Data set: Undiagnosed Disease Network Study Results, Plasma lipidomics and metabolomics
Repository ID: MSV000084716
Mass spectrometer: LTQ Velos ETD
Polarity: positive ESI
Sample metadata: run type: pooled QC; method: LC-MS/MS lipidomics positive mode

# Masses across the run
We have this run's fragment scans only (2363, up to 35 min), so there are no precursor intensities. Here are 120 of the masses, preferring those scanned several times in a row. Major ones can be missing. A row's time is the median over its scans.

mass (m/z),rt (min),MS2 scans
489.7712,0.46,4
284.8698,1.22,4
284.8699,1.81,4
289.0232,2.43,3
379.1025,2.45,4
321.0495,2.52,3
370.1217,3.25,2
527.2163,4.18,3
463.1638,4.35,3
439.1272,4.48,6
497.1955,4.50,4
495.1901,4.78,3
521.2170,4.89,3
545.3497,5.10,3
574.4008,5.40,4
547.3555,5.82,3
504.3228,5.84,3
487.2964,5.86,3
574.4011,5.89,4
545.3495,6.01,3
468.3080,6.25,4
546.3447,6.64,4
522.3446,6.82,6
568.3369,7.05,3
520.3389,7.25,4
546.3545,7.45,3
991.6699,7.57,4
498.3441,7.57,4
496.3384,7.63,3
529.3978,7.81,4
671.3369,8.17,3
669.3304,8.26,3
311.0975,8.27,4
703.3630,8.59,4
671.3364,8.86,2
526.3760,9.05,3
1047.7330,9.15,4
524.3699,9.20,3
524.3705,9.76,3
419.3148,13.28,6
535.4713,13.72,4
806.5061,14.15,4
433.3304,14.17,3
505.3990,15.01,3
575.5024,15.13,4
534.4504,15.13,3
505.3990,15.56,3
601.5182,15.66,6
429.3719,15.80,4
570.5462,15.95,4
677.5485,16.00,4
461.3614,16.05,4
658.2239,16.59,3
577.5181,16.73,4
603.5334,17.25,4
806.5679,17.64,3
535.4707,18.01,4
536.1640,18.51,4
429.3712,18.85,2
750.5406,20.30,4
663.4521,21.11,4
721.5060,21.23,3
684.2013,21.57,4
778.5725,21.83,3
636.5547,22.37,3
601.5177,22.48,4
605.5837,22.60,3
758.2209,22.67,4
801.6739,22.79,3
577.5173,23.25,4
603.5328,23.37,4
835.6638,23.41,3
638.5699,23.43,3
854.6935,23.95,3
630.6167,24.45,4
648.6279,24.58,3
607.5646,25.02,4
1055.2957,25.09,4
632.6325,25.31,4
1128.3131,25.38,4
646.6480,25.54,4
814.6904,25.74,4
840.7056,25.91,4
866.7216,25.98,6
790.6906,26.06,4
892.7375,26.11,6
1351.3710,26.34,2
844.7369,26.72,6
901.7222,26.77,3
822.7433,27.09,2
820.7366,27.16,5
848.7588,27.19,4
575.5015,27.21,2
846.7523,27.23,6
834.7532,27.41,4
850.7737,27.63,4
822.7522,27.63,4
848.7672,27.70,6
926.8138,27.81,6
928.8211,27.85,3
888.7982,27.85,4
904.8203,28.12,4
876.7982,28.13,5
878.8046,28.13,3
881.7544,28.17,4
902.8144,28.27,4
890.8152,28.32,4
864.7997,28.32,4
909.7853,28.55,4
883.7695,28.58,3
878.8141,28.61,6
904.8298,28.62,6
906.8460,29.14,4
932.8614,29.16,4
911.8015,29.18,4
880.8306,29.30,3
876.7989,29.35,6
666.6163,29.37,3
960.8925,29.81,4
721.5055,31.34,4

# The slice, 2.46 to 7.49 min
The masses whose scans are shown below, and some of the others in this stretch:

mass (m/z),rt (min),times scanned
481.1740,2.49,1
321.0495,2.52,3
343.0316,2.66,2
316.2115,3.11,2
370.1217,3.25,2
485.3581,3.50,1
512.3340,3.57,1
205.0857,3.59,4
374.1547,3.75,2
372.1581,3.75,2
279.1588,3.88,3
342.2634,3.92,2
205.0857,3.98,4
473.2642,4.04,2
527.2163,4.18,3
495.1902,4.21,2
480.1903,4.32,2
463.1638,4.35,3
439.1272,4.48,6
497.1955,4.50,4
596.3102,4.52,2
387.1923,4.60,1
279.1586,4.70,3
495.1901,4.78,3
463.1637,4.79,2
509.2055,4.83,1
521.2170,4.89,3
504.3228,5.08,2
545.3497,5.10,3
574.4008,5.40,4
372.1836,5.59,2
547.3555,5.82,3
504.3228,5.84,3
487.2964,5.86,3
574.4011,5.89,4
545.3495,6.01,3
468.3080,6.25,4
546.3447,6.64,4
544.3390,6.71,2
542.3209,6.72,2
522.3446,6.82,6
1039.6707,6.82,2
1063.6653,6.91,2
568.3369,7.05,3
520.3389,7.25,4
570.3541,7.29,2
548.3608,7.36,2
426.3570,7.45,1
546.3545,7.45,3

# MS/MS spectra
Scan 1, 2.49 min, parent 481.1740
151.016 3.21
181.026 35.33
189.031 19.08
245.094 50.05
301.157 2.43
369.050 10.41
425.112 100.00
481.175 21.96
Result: Precursor loses C4H8 to 425.112. Tentative formulas, best first: C20H35O9P2+, score 0.41; C25H31NaO6P+, score 0.17. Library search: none.

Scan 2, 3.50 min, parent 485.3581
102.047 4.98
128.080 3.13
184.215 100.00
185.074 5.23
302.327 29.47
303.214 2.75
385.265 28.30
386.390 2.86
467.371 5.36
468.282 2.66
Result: Composition C26H49N2O6+; not identified further. This scan alone may not settle the call. Much of the strong signal is not assigned to this ion.

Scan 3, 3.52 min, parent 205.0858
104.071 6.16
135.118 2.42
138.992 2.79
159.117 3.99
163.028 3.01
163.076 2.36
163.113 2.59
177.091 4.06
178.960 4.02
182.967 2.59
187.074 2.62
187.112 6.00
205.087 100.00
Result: Best ion formula, uncertain: C12H13O3+. This scan alone may not settle the call.

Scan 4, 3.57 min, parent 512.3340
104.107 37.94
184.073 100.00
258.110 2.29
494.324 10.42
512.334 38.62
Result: A weak lead: LPC 16:0;O, C24H50NO8P, [M+H]+. (p = 0.99).
Peaks: m/z 512.334 C24H51NO8P+ precursor | m/z 494.324 C24H49NO7P+ | m/z 184.073 C5H15NO4P+ | m/z 104.107 C5H14NO+

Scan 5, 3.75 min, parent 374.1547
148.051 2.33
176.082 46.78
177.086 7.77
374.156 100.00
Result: [M+H]+ of C19H22ClN5O, probably Trazodone, O=c1n(CCCN2CCN(c3cccc(Cl)c3)CC2)nc2ccccn12. (p = 0.82) Class: Diazinanes. What was isolated is the M+2 isotope of that ion.

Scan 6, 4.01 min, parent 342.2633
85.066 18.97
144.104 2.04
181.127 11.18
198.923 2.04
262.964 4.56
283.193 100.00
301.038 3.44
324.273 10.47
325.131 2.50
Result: Composition C19H36NO4+; not identified further. This scan alone may not settle the call. Much of the strong signal is not assigned to this ion.

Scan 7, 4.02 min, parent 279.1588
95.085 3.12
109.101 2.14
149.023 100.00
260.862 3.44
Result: [M+H]+ of C16H22O4; a weak lead is Dibutyl phthalate, CCCCOC(=O)c1ccccc1C(=O)OCCCC or something close to it. (p = 0.52). Class: Benzene and substituted derivatives.
Peaks: m/z 149.023 C8H5O3+

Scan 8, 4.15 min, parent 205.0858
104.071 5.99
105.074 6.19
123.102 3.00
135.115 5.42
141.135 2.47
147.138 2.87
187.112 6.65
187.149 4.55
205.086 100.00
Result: Best ion formula, uncertain: C12H13O3+. This scan alone may not settle the call.

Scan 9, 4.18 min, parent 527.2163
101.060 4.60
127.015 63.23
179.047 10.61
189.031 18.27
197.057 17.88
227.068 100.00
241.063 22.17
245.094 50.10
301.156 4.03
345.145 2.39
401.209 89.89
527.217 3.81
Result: C22H41O10P2+; most likely C22H40O10P2 as [M+H]+. No structure assigned. (p = 0.81).
Chance of each structure for C22H40O10P2 [M+H]+: COP(=O)(OC)OCC(CO)(CO)COP(=O)(OC)Oc1ccc(C(C)(C)C)cc1C(C)(C)C (in silico), p=14% | none of these, p=86%
Peaks: m/z 527.217 C22H41O10P2+ precursor | m/z 401.209 C20H34O6P+ | m/z 301.156 C15H26O4P+ | m/z 245.094 C11H18O4P+ | m/z 241.063 C11H14O4P+ | m/z 227.068 C7H16O6P+ | m/z 197.057 C6H14O5P+ | m/z 189.031 C7H10O4P+ | m/z 179.047 C6H12O4P+ | m/z 127.015 C2H8O4P+ | m/z 101.060 C5H9O2+

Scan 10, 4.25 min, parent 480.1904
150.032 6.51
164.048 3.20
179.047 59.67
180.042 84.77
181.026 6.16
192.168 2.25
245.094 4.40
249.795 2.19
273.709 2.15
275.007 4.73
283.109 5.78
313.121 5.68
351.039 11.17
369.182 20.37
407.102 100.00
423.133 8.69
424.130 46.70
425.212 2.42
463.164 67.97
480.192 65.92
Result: Precursor loses NH3 to 463.164, C4H8 to 424.130. No formula scored well. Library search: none.

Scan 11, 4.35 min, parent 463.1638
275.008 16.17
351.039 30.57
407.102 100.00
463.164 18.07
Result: Precursor loses C4H8 to 407.102. Tentative formulas, best first: C20H33O8P2+, score 0.40. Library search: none.

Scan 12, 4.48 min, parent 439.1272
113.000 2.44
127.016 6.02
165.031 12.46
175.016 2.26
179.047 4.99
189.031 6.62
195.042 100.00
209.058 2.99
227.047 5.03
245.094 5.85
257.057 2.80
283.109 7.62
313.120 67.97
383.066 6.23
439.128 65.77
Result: Tentative formulas, best first: C17H29O9P2+, score 0.54; C22H25NaO6P+, score 0.23. Top candidate: [M+H]+ of C17H28O9P2. Assuming C17H29O9P2+: fragment formulas: 383.066 C13H21O9P2+, 313.120 C15H22O5P+, 283.109 C14H20O4P+, 245.094 C11H18O4P+, 227.047 C10H12O4P+, 195.042 C6H12O5P+, 189.031 C7H10O4P+, 179.047 C6H12O4P+, 165.031 C5H10O4P+, 127.016 C2H8O4P+. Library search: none.

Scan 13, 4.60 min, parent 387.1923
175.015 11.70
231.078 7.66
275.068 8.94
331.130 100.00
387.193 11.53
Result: Best ion formula, uncertain: C22H23N6O+. May be an in-source fragment. (p = 0.72).
Peaks: m/z 387.193 C22H23N6O+ precursor | m/z 331.130 C18H15N6O+

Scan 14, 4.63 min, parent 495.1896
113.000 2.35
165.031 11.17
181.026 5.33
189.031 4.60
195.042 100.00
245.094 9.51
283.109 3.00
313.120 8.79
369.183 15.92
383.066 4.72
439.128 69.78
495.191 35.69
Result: Precursor loses C4H8 to 439.128. Tentative formulas, best first: C21H37O9P2+, score 0.82. Top candidate: [M+H]+ of C21H36O9P2. Assuming C21H37O9P2+: assigned product ions: 439.128 C17H29O9P2+, 383.066 C13H21O9P2+, 369.183 C19H30O5P+, 313.120 C15H22O5P+, 245.094 C11H18O4P+, 195.042 C6H12O5P+, 189.031 C7H10O4P+, 181.026 C5H10O5P+, 165.031 C5H10O4P+. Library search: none.

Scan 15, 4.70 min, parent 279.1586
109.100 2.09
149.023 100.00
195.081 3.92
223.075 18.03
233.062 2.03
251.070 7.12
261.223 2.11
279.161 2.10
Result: Composition C16H23O4+; not identified further. (p = 0.96). Class: Benzene and substituted derivatives. This scan alone may not settle the call.
Chance of each structure for C16H22O4 [M+H]+: Diisobutyl phthalate, CC(C)COC(=O)c1ccccc1C(=O)OCC(C)C, p=5% | Dibutyl phthalate, CCCCOC(=O)c1ccccc1C(=O)OCCCC, p=5% | MEHP, CCCCC(CC)COC(=O)c1ccccc1C(=O)O, p=5% | Octyl hydrogen phthalate, CCCCCCCCOC(=O)c1ccccc1C(=O)O, p=4% | none of these, p=81%
Peaks: m/z 279.161 C16H23O4+ precursor | m/z 149.023 C8H5O3+

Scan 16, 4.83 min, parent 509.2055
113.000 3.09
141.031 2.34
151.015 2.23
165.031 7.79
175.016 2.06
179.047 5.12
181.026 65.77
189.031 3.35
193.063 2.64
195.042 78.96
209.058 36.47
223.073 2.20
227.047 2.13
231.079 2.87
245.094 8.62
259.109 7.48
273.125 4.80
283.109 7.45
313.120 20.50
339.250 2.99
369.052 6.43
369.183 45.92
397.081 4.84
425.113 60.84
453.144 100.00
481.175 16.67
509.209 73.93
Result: Precursor loses C2H4 to 481.175, C4H8 to 453.144. Tentative formulas, best first: C22H39O9P2+, score 0.67. Top candidate: [M+H]+ of C22H38O9P2. Assuming C22H39O9P2+: assigned product ions: 481.175 C20H35O9P2+, 453.144 C18H31O9P2+, 425.113 C16H27O9P2+, 397.081 C14H23O9P2+, 369.183 C19H30O5P+, 313.120 C15H22O5P+, 283.109 C14H20O4P+, 273.125 C13H22O4P+, 259.109 C12H20O4P+, 245.094 C11H18O4P+, 209.058 C7H14O5P+, 195.042 C6H12O5P+, 181.026 C5H10O5P+, 179.047 C6H12O4P+, 165.031 C5H10O4P+. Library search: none.

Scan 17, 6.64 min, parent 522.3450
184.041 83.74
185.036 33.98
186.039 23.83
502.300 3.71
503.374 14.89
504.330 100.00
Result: Best ion formula, uncertain: C26H51NO7P+. What was isolated is the M+2 isotope of that ion.

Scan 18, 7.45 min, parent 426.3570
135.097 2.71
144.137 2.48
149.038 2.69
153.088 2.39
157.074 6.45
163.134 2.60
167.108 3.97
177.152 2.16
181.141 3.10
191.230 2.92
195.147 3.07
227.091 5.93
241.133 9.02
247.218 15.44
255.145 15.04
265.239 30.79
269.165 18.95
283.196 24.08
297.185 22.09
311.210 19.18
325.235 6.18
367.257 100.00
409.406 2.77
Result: Best ion formula, uncertain: C25H48NO4+. This scan alone may not settle the call.

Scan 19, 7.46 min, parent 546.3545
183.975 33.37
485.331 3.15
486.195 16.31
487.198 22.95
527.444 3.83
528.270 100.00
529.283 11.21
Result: Composition C28H53NO7P+; not identified further. This scan alone may not settle the call. Much of the strong signal is not assigned to this ion.

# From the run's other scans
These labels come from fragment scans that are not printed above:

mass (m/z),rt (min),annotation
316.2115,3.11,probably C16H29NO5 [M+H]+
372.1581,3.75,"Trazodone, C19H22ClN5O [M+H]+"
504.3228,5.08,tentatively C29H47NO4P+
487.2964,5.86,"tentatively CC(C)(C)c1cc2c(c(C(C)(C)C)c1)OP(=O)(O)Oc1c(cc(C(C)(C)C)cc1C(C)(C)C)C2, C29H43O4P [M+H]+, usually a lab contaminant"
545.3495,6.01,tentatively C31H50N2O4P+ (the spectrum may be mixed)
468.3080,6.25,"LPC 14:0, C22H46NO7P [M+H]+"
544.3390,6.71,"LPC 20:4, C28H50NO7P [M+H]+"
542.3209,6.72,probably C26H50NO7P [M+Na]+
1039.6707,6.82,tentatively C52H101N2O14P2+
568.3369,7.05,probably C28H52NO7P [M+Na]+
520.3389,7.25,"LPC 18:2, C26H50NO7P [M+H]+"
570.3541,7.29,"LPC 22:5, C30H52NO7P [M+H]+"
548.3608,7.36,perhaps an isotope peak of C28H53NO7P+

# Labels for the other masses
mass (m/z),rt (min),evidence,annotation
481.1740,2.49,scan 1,unknown
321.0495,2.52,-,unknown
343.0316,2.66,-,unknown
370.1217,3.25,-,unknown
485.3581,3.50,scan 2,probably C26H49N2O6+ (the spectrum may be mixed)
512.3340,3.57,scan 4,"tentatively LPC 16:0;O, C24H50NO8P [M+H]+"
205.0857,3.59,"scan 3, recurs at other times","tentatively C12H13O3+ (perhaps background, or a peak's tail)"
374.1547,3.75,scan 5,perhaps an isotope peak of C19H23ClN5O+
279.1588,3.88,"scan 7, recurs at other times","tentatively Dibutyl phthalate or an isomer, C16H22O4 [M+H]+, usually a lab contaminant (perhaps background, or a peak's tail)"
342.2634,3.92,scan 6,probably C19H36NO4+ (the spectrum may be mixed)
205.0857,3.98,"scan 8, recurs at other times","tentatively C12H13O3+ (perhaps background, or a peak's tail)"
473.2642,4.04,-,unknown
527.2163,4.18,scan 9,probably C22H40O10P2 [M+H]+
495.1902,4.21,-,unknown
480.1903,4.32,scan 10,unknown
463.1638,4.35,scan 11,unknown
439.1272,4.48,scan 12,unknown
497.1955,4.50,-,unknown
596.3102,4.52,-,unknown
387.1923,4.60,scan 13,tentatively C22H23N6O+
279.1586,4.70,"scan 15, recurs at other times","probably C16H23O4+ (perhaps background, or a peak's tail)"
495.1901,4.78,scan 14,unknown
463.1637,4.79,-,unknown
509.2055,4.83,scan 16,unknown
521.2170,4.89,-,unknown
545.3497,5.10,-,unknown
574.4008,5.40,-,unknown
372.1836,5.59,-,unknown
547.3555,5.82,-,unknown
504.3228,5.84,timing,"probably [M+NH4]+ of the molecule that gives 487.2964 (C29H43O4P), usually a lab contaminant"
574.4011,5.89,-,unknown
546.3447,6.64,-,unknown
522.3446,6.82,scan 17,perhaps an isotope peak of C26H51NO7P+
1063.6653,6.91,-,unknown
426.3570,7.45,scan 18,tentatively C25H48NO4+
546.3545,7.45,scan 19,probably C28H53NO7P+ (the spectrum may be mixed)

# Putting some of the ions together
- At 5.86 min, 2 masses probably come from one molecule, tentatively CC(C)(C)c1cc2c(c(C(C)(C)C)c1)OP(=O)(O)Oc1c(cc(C(C)(C)C)cc1C(C)(C)C)C2 (C29H43O4P), usually a lab contaminant: 487.2964 [M+H]+ and 504.3228 [M+NH4]+.